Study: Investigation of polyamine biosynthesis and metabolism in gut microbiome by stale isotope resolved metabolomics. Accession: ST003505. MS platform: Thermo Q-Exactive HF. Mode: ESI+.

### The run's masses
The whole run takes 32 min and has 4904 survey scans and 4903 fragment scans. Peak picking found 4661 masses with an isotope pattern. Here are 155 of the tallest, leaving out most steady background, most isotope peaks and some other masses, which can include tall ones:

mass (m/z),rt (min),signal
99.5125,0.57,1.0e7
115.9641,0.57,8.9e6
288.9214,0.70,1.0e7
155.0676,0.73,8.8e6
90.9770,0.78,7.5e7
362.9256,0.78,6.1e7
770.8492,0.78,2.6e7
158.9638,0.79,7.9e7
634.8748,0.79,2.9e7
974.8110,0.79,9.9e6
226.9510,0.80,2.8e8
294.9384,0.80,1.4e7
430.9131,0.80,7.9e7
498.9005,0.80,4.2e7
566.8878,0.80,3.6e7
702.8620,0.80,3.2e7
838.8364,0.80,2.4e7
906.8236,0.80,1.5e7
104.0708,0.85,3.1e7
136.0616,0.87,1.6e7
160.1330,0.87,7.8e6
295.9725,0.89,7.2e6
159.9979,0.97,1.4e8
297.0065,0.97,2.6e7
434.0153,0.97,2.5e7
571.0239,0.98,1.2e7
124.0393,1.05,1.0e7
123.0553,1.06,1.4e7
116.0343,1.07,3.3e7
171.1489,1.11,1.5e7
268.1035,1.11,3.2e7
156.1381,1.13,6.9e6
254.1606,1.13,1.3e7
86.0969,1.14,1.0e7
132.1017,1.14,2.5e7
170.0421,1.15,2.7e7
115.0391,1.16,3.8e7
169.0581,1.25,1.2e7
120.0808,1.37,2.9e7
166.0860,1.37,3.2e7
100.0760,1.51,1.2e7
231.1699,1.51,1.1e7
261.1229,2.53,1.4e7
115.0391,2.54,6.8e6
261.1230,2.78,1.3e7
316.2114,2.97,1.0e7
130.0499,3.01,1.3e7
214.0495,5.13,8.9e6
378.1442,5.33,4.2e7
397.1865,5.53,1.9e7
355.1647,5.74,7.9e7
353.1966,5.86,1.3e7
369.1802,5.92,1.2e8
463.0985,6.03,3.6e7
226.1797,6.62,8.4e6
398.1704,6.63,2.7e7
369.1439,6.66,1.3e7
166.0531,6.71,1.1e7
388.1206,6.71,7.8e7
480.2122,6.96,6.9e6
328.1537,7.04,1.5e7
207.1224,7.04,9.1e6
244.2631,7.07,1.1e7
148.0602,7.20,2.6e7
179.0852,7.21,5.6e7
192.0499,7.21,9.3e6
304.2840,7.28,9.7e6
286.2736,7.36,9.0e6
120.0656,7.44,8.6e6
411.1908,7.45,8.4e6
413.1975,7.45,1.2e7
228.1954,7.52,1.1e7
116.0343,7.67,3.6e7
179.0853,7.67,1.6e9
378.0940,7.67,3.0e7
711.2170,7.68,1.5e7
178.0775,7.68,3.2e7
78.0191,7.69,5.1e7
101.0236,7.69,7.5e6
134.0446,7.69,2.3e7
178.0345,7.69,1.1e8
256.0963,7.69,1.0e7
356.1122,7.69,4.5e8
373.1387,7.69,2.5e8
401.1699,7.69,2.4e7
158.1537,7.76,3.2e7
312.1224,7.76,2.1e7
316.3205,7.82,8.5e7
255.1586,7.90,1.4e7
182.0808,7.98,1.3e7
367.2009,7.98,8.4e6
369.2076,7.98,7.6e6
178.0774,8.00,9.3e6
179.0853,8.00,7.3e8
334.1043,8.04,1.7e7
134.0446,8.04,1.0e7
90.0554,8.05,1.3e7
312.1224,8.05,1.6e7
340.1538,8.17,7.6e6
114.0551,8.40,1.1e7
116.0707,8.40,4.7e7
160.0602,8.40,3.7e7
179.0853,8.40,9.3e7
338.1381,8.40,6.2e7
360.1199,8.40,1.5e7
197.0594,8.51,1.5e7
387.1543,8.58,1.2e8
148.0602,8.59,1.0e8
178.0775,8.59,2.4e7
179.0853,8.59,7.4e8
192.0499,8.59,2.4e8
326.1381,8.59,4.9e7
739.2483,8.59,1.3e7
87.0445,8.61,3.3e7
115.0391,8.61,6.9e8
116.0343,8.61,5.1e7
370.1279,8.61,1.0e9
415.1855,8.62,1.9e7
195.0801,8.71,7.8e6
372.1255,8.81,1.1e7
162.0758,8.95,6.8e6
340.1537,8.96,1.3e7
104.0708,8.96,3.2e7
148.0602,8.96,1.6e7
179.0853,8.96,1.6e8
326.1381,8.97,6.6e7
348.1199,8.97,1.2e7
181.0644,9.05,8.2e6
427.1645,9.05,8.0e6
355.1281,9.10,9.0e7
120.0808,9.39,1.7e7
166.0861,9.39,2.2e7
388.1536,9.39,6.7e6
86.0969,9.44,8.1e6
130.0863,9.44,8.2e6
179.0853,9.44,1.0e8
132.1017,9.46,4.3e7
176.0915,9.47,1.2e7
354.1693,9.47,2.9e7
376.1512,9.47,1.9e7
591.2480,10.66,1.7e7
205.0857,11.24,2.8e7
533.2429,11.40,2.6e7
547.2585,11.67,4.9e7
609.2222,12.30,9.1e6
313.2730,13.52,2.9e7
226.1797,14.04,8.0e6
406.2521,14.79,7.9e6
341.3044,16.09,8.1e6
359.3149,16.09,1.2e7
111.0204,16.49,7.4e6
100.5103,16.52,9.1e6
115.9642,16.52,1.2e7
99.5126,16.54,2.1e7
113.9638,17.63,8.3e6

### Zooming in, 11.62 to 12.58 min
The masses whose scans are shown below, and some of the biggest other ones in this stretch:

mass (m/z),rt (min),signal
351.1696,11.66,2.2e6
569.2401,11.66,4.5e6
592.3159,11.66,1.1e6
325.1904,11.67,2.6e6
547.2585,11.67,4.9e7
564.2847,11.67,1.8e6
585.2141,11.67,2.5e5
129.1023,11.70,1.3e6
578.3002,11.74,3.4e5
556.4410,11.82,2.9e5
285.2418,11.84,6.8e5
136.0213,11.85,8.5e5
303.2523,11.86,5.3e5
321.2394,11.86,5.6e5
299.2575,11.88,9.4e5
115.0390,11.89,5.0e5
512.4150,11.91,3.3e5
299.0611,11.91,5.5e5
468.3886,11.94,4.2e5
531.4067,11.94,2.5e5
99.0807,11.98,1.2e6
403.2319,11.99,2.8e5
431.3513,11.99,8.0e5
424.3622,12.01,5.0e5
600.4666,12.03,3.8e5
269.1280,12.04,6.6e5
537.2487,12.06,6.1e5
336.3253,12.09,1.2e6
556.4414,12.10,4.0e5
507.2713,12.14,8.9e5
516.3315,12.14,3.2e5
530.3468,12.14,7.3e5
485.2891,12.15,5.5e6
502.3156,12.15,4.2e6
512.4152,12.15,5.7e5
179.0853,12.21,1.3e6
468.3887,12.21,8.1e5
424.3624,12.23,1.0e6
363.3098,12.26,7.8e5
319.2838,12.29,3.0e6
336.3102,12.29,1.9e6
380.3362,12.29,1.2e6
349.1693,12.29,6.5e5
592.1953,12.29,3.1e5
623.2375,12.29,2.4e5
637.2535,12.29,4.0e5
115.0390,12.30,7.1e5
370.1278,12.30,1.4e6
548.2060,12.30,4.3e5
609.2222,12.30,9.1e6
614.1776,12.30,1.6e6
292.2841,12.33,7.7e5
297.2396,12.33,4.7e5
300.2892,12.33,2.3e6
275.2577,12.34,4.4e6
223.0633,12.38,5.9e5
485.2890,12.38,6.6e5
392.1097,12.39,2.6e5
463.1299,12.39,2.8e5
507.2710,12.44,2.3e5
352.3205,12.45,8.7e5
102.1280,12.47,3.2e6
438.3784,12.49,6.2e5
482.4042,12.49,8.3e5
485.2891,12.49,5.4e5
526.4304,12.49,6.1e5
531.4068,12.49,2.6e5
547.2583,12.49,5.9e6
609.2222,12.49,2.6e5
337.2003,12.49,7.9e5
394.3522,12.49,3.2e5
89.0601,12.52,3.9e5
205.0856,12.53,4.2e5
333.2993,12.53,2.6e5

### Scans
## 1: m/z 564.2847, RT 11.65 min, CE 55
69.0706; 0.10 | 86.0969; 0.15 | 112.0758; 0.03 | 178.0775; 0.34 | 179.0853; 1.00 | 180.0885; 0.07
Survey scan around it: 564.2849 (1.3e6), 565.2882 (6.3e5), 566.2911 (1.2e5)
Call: Tentative composition C35H38N3O4+. Another ion of the same compound would help confirm this.
Peak assignments: m/z 179.0853 C14H11+ | m/z 178.0775 C14H10+• | m/z 86.0969 C5H12N+ | m/z 69.0706 C5H9+

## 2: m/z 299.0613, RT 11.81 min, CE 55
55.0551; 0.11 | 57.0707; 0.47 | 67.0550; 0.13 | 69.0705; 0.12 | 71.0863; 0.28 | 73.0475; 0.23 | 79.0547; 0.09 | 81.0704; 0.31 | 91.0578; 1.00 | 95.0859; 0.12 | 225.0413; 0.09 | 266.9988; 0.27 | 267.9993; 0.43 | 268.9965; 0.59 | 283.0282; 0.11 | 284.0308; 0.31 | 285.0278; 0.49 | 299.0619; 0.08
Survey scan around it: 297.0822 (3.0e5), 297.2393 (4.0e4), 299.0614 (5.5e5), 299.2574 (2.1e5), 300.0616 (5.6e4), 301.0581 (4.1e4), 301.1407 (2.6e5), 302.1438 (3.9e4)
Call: By mass alone: 95.0859 C7H11+, 81.0704 C6H9+, 79.0547 C6H7+.

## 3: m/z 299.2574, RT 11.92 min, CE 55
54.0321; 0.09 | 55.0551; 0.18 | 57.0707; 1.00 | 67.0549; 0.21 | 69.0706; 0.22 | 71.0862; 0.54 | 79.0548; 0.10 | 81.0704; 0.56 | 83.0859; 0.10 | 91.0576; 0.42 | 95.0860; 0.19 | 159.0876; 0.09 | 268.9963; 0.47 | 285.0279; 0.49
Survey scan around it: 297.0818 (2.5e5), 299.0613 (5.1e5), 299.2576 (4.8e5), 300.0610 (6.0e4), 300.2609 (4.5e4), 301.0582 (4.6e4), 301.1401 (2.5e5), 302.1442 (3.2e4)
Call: Tentative composition C18H35O3+. This spectrum alone may not be enough to confirm it. The spectrum may be mixed.
Peak assignments: m/z 95.0860 C7H11+ | m/z 83.0859 C6H11+ | m/z 81.0704 C6H9+ | m/z 79.0548 C6H7+ | m/z 71.0862 C5H11+ | m/z 69.0706 C5H9+ | m/z 67.0549 C5H7+ | m/z 57.0707 C4H9+ | m/z 55.0551 C4H7+

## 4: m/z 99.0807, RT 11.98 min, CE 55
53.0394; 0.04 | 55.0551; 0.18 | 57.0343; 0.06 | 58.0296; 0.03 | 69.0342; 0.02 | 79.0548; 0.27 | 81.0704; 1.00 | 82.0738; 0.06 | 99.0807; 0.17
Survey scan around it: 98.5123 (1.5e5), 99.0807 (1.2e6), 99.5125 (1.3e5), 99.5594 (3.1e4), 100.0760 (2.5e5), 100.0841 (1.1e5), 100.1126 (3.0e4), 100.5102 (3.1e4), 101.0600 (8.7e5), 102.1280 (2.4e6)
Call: Ion C6H11O+, likely [M+H]+ of C6H10O; structure open.
Candidates for C6H10O [M+H]+, with the chance of each: Cyclohexanone, O=C1CCCCC1 25% | 3-methylcyclopentanone, CC1CCC(=O)C1 8% | 4-hexen-3-one, CC=CC(=O)CC 7% | none of these 60%
Peak assignments: m/z 99.0807 precursor | m/z 81.0704 C6H9+ | m/z 57.0343 C3H5O+ | m/z 55.0551 C4H7+ | m/z 53.0394 C4H5+

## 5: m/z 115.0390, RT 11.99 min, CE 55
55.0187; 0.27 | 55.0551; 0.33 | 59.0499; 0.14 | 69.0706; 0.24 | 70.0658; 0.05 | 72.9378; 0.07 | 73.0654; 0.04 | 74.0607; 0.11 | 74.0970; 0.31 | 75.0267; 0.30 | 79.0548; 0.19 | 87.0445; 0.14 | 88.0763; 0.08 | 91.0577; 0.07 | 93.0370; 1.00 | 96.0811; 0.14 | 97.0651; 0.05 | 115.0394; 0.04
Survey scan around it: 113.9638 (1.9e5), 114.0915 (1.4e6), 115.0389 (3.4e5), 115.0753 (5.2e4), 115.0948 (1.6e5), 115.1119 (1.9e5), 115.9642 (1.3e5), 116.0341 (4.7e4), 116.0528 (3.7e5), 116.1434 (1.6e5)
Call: Tentative composition C5H7O3+. This spectrum alone may not be enough to confirm it. The spectrum may be mixed.

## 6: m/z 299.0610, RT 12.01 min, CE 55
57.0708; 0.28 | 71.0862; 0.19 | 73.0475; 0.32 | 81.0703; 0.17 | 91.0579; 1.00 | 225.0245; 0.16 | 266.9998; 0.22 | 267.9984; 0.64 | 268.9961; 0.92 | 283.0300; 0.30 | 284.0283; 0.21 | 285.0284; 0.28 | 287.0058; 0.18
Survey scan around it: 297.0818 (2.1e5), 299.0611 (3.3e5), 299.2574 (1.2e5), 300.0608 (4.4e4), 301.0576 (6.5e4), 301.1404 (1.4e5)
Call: Tentative composition C22H7N2+. May be an in-source fragment. Much of the strong signal is not assigned to this ion.

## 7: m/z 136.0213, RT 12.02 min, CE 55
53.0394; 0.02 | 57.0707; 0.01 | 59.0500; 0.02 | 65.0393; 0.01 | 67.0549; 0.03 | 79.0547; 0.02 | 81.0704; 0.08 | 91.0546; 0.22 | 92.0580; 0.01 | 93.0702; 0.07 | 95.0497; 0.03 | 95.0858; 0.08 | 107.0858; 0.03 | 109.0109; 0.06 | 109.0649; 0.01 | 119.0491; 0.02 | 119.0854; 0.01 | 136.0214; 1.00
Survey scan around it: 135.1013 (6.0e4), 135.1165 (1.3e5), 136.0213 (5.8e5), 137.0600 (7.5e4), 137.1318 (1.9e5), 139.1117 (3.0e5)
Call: Tentative composition C7H6NS+.

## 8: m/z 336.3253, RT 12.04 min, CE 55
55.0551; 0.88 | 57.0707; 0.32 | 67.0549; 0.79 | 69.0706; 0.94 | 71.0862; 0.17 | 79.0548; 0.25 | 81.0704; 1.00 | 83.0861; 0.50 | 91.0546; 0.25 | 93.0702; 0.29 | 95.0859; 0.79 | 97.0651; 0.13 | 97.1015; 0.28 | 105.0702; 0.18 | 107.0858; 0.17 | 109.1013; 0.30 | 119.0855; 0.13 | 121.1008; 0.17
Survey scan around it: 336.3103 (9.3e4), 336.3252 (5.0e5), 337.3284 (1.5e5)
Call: A weak lead: FA 22:2 amide, C22H41NO, [M+H]+.
Peak assignments: m/z 121.1008 C9H13+ | m/z 119.0855 C9H11+ | m/z 109.1013 C8H13+ | m/z 107.0858 C8H11+ | m/z 105.0702 C8H9+ | m/z 97.1015 C7H13+ | m/z 97.0651 C6H9O+ | m/z 95.0859 C7H11+ | m/z 93.0702 C7H9+ | m/z 91.0546 C7H7+ | m/z 83.0861 C6H11+ | m/z 81.0704 C6H9+ | m/z 79.0548 C6H7+ | m/z 71.0862 C5H11+ | m/z 69.0706 C5H9+ | m/z 67.0549 C5H7+ | m/z 57.0707 C4H9+ | m/z 55.0551 C4H7+

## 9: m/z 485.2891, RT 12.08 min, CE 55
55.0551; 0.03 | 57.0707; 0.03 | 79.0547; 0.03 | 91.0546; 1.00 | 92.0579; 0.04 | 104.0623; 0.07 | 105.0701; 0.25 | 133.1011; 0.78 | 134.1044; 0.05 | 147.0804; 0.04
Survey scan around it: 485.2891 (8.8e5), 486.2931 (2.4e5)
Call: Likely CCCc1ccc(C2OC(C(O)CO)C3OC(c4ccc(CCC)cc4)OC(CCC)C3O2)cc1 (C29H40O6, [M+H]+). Class: Benzene and substituted derivatives.
Candidates for C29H40O6 [M+H]+, with the chance of each: CCCc1ccc(C2OC(C(O)CO)C3OC(c4ccc(CCC)cc4)OC(CCC)C3O2)cc1 86% | none of these 14%
Peak assignments: m/z 133.1011 C10H13+ | m/z 105.0701 C8H9+ | m/z 91.0546 C7H7+ benzyl/tropylium

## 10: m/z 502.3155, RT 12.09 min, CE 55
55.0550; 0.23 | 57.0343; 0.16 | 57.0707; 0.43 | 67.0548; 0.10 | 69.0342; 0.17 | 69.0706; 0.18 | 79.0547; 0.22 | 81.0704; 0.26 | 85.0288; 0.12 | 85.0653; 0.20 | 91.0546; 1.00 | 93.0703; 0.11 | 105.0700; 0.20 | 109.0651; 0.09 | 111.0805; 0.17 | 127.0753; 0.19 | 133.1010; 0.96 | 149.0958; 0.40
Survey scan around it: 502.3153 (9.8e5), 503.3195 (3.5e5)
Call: Comes out with scan 9, and the two masses fit one molecule, C29H40O6, as [M+H]+ there and [M+NH4]+ here. [M+NH4]+ of C29H40O6; best candidate, uncertain: CCCc1ccc(C2OC(C(O)CO)C3OC(c4ccc(CCC)cc4)OC(CCC)C3O2)cc1.
Candidates for C29H40O6 [M+NH4]+, with the chance of each: CCCc1ccc(C2OC(C(O)CO)C3OC(c4ccc(CCC)cc4)OC(CCC)C3O2)cc1 68% | none of these 32%
Peak assignments: m/z 149.0958 C10H13O+ | m/z 133.1010 C10H13+ | m/z 127.0753 C7H11O2+ | m/z 111.0805 C7H11O+ | m/z 109.0651 C7H9O+ | m/z 105.0700 C8H9+ | m/z 93.0703 C7H9+ | m/z 91.0546 C7H7+ | m/z 85.0653 C5H9O+ | m/z 85.0288 C4H5O2+ | m/z 81.0704 C6H9+ | m/z 79.0547 C6H7+ | m/z 69.0706 C5H9+ | m/z 69.0342 C4H5O+ | m/z 67.0548 C5H7+ | m/z 57.0707 C4H9+ | m/z 57.0343 C3H5O+ | m/z 55.0550 C4H7+

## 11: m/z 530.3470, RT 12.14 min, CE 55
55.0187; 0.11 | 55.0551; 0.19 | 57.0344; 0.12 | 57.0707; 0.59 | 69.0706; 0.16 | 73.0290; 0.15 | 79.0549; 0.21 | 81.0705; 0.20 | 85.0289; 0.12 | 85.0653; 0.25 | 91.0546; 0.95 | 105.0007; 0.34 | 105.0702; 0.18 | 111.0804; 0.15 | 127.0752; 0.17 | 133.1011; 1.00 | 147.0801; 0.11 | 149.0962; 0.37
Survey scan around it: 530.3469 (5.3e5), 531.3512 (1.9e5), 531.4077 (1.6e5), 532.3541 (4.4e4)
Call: Tentative composition C31H48NO6+.
Peak assignments: m/z 149.0962 C10H13O+ | m/z 147.0801 C10H11O+ | m/z 133.1011 C10H13+ | m/z 127.0752 C7H11O2+ | m/z 111.0804 C7H11O+ | m/z 105.0702 C8H9+ | m/z 91.0546 C7H7+ | m/z 85.0653 C5H9O+ | m/z 85.0289 C4H5O2+ | m/z 81.0705 C6H9+ | m/z 79.0549 C6H7+ | m/z 73.0290 C3H5O2+ | m/z 69.0706 C5H9+ | m/z 57.0707 C4H9+ | m/z 57.0344 C3H5O+ | m/z 55.0551 C4H7+ | m/z 55.0187 C3H3O+

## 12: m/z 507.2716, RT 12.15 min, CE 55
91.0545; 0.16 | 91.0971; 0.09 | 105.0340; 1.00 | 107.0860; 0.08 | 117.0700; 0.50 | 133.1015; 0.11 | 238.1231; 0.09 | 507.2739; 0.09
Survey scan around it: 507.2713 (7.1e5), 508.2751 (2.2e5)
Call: Appears at about the same time as scan 9, and together they fit one molecule, C29H40O6, as [M+H]+ there and [M+Na]+ here. [M+Na]+ of C29H40O6; best candidate, uncertain: CCCc1ccc(C2OC(C(O)CO)C3OC(c4ccc(CCC)cc4)OC(CCC)C3O2)cc1. Another ion of the same compound would help confirm this.
Peak assignments: m/z 507.2739 precursor | m/z 133.1015 C10H13+ | m/z 117.0700 C9H9+ | m/z 107.0860 C8H11+ | m/z 105.0340 C7H5O+ | m/z 91.0545 C7H7+

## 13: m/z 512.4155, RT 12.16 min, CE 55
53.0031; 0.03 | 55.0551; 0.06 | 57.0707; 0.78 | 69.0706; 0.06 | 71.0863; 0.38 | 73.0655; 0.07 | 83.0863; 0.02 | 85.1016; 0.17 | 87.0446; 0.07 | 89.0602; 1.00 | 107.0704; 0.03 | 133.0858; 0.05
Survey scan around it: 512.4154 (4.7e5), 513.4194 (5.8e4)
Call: Tentatively Dodecylheptaglycol, CCCCCCCCCCCCOCCOCCOCCOCCOCCOCCOCCO or a related isomer (C26H54O8, [M+NH4]+). Class: Organooxygen compounds.
Peak assignments: m/z 133.0858 C6H13O3+ | m/z 89.0602 C4H9O2+ | m/z 87.0446 C4H7O2+ | m/z 85.1016 C6H13+ | m/z 73.0655 C4H9O+ | m/z 71.0863 C5H11+ | m/z 69.0706 C5H9+ | m/z 57.0707 C4H9+ | m/z 55.0551 C4H7+

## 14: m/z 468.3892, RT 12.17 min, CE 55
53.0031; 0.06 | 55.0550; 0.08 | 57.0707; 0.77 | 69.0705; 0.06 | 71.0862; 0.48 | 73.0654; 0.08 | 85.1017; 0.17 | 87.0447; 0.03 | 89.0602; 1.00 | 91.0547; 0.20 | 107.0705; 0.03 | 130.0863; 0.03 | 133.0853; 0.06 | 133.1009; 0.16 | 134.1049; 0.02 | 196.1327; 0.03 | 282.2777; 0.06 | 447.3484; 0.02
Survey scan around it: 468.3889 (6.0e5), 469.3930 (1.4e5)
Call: Tentatively Hexaethylene glycol monododecyl ether, CCCCCCCCCCCCOCCOCCOCCOCCOCCOCCO or a related isomer (C24H50O7, [M+NH4]+).
Peak assignments: m/z 133.1009 C10H13+ | m/z 91.0547 C7H7+ | m/z 85.1017 C6H13+ | m/z 73.0654 C4H9O+ | m/z 71.0862 C5H11+ | m/z 69.0705 C5H9+ | m/z 57.0707 C4H9+ | m/z 55.0550 C4H7+ | m/z 53.0031 C3HO+

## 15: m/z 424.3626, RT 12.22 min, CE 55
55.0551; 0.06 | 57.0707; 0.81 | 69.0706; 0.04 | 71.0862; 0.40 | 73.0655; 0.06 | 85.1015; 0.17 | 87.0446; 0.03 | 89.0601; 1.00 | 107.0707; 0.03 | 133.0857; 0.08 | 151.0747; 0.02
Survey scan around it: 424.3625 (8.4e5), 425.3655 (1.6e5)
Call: Tentatively Laureth-5, CCCCCCCCCCCCOCCOCCOCCOCCOCCO or a related isomer (C22H46O6, [M+NH4]+).
Peak assignments: m/z 85.1015 C6H13+ | m/z 73.0655 C4H9O+ | m/z 71.0862 C5H11+ | m/z 57.0707 C4H9+ | m/z 55.0551 C4H7+

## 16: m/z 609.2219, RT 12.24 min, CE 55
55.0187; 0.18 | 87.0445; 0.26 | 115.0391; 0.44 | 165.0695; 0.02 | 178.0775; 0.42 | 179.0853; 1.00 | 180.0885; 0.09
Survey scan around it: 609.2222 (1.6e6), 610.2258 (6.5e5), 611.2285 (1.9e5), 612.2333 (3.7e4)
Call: By mass alone: 115.0391 C5H7O3+, 87.0445 C4H7O2+.

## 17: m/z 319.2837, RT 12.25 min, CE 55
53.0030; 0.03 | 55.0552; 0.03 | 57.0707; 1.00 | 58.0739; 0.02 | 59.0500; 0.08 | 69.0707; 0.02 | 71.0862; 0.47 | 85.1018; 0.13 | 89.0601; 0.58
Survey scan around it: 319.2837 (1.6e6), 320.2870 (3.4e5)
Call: Level 2: Triethylene Glycol Monododecyl Ether | C18H38O4 | [M+H]+ | CCCCCCCCCCCCOCCOCCOCCO Chain, branch and double-bond positions are not determined.
Peak assignments: m/z 85.1018 C6H13+ | m/z 71.0862 C5H11+ | m/z 69.0707 C5H9+ | m/z 57.0707 C4H9+

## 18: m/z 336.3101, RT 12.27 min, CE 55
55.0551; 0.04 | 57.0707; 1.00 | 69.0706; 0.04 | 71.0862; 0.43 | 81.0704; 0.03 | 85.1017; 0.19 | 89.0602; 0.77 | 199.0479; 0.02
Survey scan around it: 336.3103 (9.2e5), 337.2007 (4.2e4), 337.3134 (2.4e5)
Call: Appears at about the same time as scan 17, and together they fit one molecule, C18H38O4, as [M+H]+ there and [M+NH4]+ here. Likely Triethylene Glycol Monododecyl Ether, CCCCCCCCCCCCOCCOCCOCCO or a close isomer (C18H38O4, [M+NH4]+).
Peak assignments: m/z 85.1017 C6H13+ | m/z 71.0862 C5H11+ | m/z 57.0707 C4H9+

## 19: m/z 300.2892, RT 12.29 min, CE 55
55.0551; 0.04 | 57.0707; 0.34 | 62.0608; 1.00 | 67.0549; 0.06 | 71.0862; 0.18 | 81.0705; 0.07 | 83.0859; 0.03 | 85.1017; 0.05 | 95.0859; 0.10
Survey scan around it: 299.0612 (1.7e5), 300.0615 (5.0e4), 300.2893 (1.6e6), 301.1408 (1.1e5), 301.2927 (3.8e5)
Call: Likely Palmitoylethanolamide, CCCCCCCCCCCCCCCC(=O)NCCO or a close isomer (C18H37NO2, [M+H]+).
Peak assignments: m/z 95.0859 C7H11+ | m/z 85.1017 C6H13+ | m/z 81.0705 C6H9+ | m/z 71.0862 C5H11+ | m/z 67.0549 C5H7+ | m/z 62.0608 C2H8NO+ | m/z 57.0707 C4H9+ | m/z 55.0551 C4H7+

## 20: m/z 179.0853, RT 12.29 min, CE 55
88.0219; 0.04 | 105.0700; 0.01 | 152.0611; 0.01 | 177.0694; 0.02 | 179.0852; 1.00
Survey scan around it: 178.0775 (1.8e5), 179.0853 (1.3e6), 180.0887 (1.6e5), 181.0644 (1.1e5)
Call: Composition C14H11+; not identified further.

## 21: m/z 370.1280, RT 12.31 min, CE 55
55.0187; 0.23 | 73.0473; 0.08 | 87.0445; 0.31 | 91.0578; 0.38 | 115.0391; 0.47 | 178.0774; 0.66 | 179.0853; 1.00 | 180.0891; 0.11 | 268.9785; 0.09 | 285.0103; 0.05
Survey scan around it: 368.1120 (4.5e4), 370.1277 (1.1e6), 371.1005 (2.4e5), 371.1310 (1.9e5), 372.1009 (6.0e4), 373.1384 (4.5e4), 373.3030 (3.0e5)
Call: By mass alone: 115.0391 C5H7O3+, 87.0445 C4H7O2+.

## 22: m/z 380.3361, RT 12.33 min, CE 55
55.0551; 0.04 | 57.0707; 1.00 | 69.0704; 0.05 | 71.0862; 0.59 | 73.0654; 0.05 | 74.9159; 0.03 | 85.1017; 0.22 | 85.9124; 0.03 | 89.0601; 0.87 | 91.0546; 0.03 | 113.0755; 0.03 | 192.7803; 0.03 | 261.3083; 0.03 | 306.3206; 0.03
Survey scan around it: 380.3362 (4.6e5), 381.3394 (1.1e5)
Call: Likely 3,6,9,12-Tetraoxatetracosan-1-ol, CCCCCCCCCCCCOCCOCCOCCOCCO or a close isomer (C20H42O5, [M+NH4]+).
Peak assignments: m/z 85.1017 C6H13+ | m/z 73.0654 C4H9O+ | m/z 71.0862 C5H11+ | m/z 69.0704 C5H9+ | m/z 57.0707 C4H9+

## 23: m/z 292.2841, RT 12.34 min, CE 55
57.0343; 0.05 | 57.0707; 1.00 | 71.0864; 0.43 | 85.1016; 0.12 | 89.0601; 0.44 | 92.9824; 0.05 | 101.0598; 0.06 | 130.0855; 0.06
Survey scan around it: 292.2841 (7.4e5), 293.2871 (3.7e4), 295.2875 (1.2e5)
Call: Ion C16H38NO3+, likely [M+NH4]+ of C16H34O3; structure open.
Candidates for C16H34O3 [M+NH4]+, with the chance of each: 2-(2-dodecoxyethoxy)ethanol, CCCCCCCCCCCCOCCOCCO 46% | 2-[2-(10-methylundecoxy)ethoxy]ethanol, CC(C)CCCCCCCCCOCCOCCO 4% | 2-[2-(9-methylundecoxy)ethoxy]ethanol, CCC(C)CCCCCCCCOCCOCCO 3% | none of these 47%
Peak assignments: m/z 101.0598 C5H9O2+ | m/z 85.1016 C6H13+ | m/z 71.0864 C5H11+ | m/z 57.0707 C4H9+ | m/z 57.0343 C3H5O+

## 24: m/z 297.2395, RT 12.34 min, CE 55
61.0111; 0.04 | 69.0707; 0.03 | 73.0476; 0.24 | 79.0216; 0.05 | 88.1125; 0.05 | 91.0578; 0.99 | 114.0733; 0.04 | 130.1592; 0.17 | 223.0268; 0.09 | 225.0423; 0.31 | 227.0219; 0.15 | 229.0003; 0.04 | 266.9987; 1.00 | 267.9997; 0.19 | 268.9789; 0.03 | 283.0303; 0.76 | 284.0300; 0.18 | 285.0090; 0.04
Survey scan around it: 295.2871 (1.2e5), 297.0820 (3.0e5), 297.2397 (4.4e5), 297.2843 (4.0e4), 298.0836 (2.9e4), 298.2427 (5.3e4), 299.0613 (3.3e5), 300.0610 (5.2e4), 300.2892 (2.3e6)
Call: Comes out with scan 23, and together they fit one molecule, C16H34O3, as [M+NH4]+ there and [M+Na]+ here. The ion is then C16H34NaO3+.

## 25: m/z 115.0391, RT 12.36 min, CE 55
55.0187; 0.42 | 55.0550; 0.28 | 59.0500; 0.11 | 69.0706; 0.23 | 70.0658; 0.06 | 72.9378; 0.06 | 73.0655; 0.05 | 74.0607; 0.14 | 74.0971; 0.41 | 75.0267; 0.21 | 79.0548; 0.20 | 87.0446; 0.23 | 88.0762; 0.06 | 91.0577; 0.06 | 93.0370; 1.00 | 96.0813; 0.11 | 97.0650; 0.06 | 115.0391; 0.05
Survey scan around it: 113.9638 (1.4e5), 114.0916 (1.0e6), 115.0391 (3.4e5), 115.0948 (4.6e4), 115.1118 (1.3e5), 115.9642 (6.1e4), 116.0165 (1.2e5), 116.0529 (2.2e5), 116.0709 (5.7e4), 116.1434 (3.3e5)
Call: Tentative composition C5H7O3+. This spectrum alone may not be enough to confirm it.

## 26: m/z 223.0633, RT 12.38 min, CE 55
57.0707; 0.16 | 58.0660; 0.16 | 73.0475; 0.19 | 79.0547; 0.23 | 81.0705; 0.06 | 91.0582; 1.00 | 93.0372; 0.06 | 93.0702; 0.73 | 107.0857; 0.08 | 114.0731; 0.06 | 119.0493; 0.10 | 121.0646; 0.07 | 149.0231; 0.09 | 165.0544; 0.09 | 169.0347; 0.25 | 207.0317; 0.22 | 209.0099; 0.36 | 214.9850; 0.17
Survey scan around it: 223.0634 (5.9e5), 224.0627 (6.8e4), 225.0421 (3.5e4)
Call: By mass alone: 121.0646 C8H9O+, 107.0857 C8H11+, 93.0702 C7H9+, 79.0547 C6H7+.

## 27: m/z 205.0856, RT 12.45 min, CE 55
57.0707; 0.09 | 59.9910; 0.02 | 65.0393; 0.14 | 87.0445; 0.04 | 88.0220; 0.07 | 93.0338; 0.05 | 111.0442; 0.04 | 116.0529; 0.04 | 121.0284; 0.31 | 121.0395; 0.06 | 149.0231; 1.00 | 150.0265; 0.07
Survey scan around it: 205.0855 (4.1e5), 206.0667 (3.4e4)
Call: Likely Monobutyl phthalate, CCCCOC(=O)c1ccccc1C(=O)O or a close isomer (C12H14O4, [M+H-H2O]+).
Candidates for C12H14O4 [M+H-H2O]+, with the chance of each: Monobutyl phthalate, CCCCOC(=O)c1ccccc1C(=O)O 45% | none of these 55%
Peak assignments: m/z 149.0231 C8H5O3+ | m/z 121.0284 C7H5O2+ | m/z 111.0442 C6H7O2+ | m/z 93.0338 C6H5O+ | m/z 65.0393 C5H5+ | m/z 57.0707 C4H9+

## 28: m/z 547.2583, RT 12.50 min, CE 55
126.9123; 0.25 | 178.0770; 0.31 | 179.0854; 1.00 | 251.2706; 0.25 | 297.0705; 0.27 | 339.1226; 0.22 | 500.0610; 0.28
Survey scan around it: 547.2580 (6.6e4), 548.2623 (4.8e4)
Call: No annotation.

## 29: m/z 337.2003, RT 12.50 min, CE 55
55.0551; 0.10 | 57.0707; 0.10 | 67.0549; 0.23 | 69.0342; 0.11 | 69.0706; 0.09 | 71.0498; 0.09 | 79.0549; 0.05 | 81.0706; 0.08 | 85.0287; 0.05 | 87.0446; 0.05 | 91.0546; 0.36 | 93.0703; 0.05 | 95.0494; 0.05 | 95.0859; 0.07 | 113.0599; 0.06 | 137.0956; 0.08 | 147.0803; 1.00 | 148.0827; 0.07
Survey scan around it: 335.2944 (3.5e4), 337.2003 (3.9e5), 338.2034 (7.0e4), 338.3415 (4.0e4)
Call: Tentative composition C19H29O5+.
Peak assignments: m/z 147.0803 C10H11O+ | m/z 137.0956 C9H13O+ | m/z 113.0599 C6H9O2+ | m/z 95.0859 C7H11+ | m/z 95.0494 C6H7O+ | m/z 93.0703 C7H9+ | m/z 91.0546 C7H7+ | m/z 87.0446 C4H7O2+ | m/z 85.0287 C4H5O2+ | m/z 81.0706 C6H9+ | m/z 79.0549 C6H7+ | m/z 71.0498 C4H7O+ | m/z 69.0706 C5H9+ | m/z 69.0342 C4H5O+ | m/z 67.0549 C5H7+ | m/z 57.0707 C4H9+ | m/z 55.0551 C4H7+

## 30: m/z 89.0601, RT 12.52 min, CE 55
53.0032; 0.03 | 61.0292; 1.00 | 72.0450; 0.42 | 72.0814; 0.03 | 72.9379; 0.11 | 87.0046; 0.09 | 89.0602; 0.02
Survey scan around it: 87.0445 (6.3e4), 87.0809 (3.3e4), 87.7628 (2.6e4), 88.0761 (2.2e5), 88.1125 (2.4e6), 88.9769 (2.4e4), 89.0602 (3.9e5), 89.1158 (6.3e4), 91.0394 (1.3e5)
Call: Ion C4H9O2+, likely [M+H]+ of C4H8O2; structure open.
Candidates for C4H8O2 [M+H]+, with the chance of each: Ethyl acetate, CCOC(C)=O 36% | 4-Hydroxy-2-butanone, CC(=O)CCO 6% | Acetoin, CC(=O)C(C)O 4% | none of these 54%
Peak assignments: m/z 89.0602 precursor | m/z 61.0292 C2H5O2+

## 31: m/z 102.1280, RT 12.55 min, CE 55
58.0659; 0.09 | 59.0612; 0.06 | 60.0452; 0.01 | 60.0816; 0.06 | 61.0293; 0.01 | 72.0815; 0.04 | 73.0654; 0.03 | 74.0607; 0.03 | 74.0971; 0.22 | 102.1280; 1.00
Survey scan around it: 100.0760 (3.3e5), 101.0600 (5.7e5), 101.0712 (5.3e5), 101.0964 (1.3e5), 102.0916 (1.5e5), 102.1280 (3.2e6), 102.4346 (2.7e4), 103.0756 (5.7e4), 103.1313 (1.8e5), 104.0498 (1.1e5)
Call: [M+H]+ of C6H15N; best candidate, uncertain: Triethylamine, CCN(CC)CC.
Candidates for C6H15N [M+H]+, with the chance of each: Triethylamine, CCN(CC)CC 53% | none of these 47%
Peak assignments: m/z 102.1280 precursor | m/z 74.0971 C4H12N+ | m/z 72.0815 C4H10N+ | m/z 60.0816 C3H10N+ | m/z 58.0659 C3H8N+

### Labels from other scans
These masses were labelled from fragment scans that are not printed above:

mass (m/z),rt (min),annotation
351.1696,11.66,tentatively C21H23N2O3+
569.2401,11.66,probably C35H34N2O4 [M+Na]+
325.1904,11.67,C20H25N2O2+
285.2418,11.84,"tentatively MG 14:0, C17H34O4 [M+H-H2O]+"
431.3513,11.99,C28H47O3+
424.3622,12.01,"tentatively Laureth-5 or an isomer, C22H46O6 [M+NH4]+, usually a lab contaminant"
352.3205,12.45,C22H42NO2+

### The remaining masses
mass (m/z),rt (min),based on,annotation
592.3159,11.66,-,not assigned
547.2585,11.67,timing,probably [M+H]+ of the molecule that gives 569.2401 (C35H34N2O4)
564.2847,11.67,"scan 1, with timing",probably [M+NH4]+ of the molecule that gives 569.2401 (C35H34N2O4)
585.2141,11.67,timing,probably [M+K]+ of the molecule that gives 569.2401 (C35H34N2O4)
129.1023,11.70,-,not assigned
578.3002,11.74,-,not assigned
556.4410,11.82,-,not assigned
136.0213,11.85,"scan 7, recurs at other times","tentatively C7H6NS+ (perhaps background, or a peak's tail)"
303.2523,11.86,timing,probably [M+H]+ of the molecule that gives 285.2418 (tentatively MG 14:0)
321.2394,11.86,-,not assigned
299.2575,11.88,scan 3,tentatively C18H35O3+ (the spectrum may be mixed)
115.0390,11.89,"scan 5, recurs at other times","tentatively C5H7O3+ (the spectrum may be mixed) (perhaps background, or a peak's tail)"
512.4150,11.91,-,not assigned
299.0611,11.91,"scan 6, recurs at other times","tentatively C22H7N2+ (the spectrum may be mixed) (perhaps background, or a peak's tail)"
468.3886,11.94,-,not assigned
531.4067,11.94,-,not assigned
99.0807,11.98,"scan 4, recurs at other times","probably C6H10O [M+H]+ (perhaps background, or a peak's tail)"
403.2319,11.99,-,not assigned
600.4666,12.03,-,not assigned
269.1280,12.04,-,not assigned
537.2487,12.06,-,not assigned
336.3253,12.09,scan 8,"tentatively FA 22:2 amide, C22H41NO [M+H]+, usually a lab contaminant"
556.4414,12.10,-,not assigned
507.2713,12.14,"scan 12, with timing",probably [M+Na]+ of the molecule that gives 485.2891 (C29H40O6)
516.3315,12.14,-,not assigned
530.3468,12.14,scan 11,tentatively C31H48NO6+
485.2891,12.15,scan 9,"likely CCCc1ccc(C2OC(C(O)CO)C3OC(c4ccc(CCC)cc4)OC(CCC)C3O2)cc1, C29H40O6 [M+H]+"
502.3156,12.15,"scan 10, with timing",probably [M+NH4]+ of the molecule that gives 485.2891 (C29H40O6)
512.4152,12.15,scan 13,"tentatively Dodecylheptaglycol or an isomer, C26H54O8 [M+NH4]+, usually a lab contaminant"
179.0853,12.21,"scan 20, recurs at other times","probably C14H11+ (perhaps background, or a peak's tail)"
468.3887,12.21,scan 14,"tentatively Hexaethylene glycol monododecyl ether or an isomer, C24H50O7 [M+NH4]+, usually a lab contaminant"
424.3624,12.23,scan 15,"tentatively Laureth-5 or an isomer, C22H46O6 [M+NH4]+, usually a lab contaminant"
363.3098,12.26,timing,"probably [M+H]+ of the molecule that gives 380.3362 (likely 3,6,9,12-Tetraoxatetracosan-1-ol or an isomer), usually a lab contaminant"
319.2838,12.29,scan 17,"putatively Triethylene Glycol Monododecyl Ether or an isomer, C18H38O4 [M+H]+, usually a lab contaminant"
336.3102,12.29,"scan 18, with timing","probably [M+NH4]+ of the molecule that gives 319.2838 (putatively Triethylene Glycol Monododecyl Ether or an isomer), usually a lab contaminant"
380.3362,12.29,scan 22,"likely 3,6,9,12-Tetraoxatetracosan-1-ol or an isomer, C20H42O5 [M+NH4]+, usually a lab contaminant"
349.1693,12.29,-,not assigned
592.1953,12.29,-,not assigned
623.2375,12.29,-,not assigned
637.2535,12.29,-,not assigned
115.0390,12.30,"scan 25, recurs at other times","tentatively C5H7O3+ (perhaps background, or a peak's tail)"
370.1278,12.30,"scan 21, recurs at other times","not assigned (perhaps background, or a peak's tail)"
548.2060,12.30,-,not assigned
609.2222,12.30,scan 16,not assigned
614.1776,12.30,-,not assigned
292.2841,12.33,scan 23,"probably C16H34O3 [M+NH4]+, in a PEG-type series, so probably a contaminant"
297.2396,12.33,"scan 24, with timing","probably [M+Na]+ of the molecule that gives 292.2841 (C16H34O3), in a PEG-type series, so probably a contaminant"
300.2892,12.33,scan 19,"likely Palmitoylethanolamide or an isomer, C18H37NO2 [M+H]+"
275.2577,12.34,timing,"probably [M+H]+ of the molecule that gives 292.2841 (C16H34O3), in a PEG-type series, so probably a contaminant"
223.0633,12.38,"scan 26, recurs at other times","not assigned (perhaps background, or a peak's tail)"
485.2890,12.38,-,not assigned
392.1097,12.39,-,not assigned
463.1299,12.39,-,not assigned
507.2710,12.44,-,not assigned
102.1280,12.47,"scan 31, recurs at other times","tentatively Triethylamine, C6H15N [M+H]+, usually a lab contaminant (perhaps background, or a peak's tail)"
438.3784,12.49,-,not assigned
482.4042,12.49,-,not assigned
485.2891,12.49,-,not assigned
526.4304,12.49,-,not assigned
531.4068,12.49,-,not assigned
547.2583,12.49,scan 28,not assigned
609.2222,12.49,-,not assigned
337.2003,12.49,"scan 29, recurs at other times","tentatively C19H29O5+ (perhaps background, or a peak's tail)"
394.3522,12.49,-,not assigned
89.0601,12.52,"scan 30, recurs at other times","probably C4H8O2 [M+H]+ (perhaps background, or a peak's tail)"
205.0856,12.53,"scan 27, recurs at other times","likely Monobutyl phthalate or an isomer, C12H14O4 [M+H-H2O]+, usually a lab contaminant (perhaps background, or a peak's tail)"
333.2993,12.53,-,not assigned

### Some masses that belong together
- At 11.66 min, 4 masses probably come from one molecule, C35H34N2O4: 569.2401 [M+Na]+, 547.2585 [M+H]+, 564.2847 [M+NH4]+ and 585.2141 [M+K]+.
- At 11.84 min, 2 masses probably come from one molecule, tentatively MG 14:0 (C17H34O4): 285.2418 [M+H-H2O]+ and 303.2523 [M+H]+.
- At 12.15 min, 3 masses probably come from one molecule, likely CCCc1ccc(C2OC(C(O)CO)C3OC(c4ccc(CCC)cc4)OC(CCC)C3O2)cc1 (C29H40O6): 485.2891 [M+H]+, 507.2713 [M+Na]+ and 502.3156 [M+NH4]+.
- At 12.29 min, 2 masses probably come from one molecule, putatively Triethylene Glycol Monododecyl Ether or an isomer (C18H38O4), usually a lab contaminant: 319.2838 [M+H]+ and 336.3102 [M+NH4]+.
- At 12.29 min, 2 masses probably come from one molecule, likely 3,6,9,12-Tetraoxatetracosan-1-ol or an isomer (C20H42O5), usually a lab contaminant: 380.3362 [M+NH4]+ and 363.3098 [M+H]+.
- At 12.33 min, 3 masses probably come from one molecule, C16H34O3, in a PEG-type series, so probably a contaminant: 292.2841 [M+NH4]+, 275.2577 [M+H]+ and 297.2396 [M+Na]+.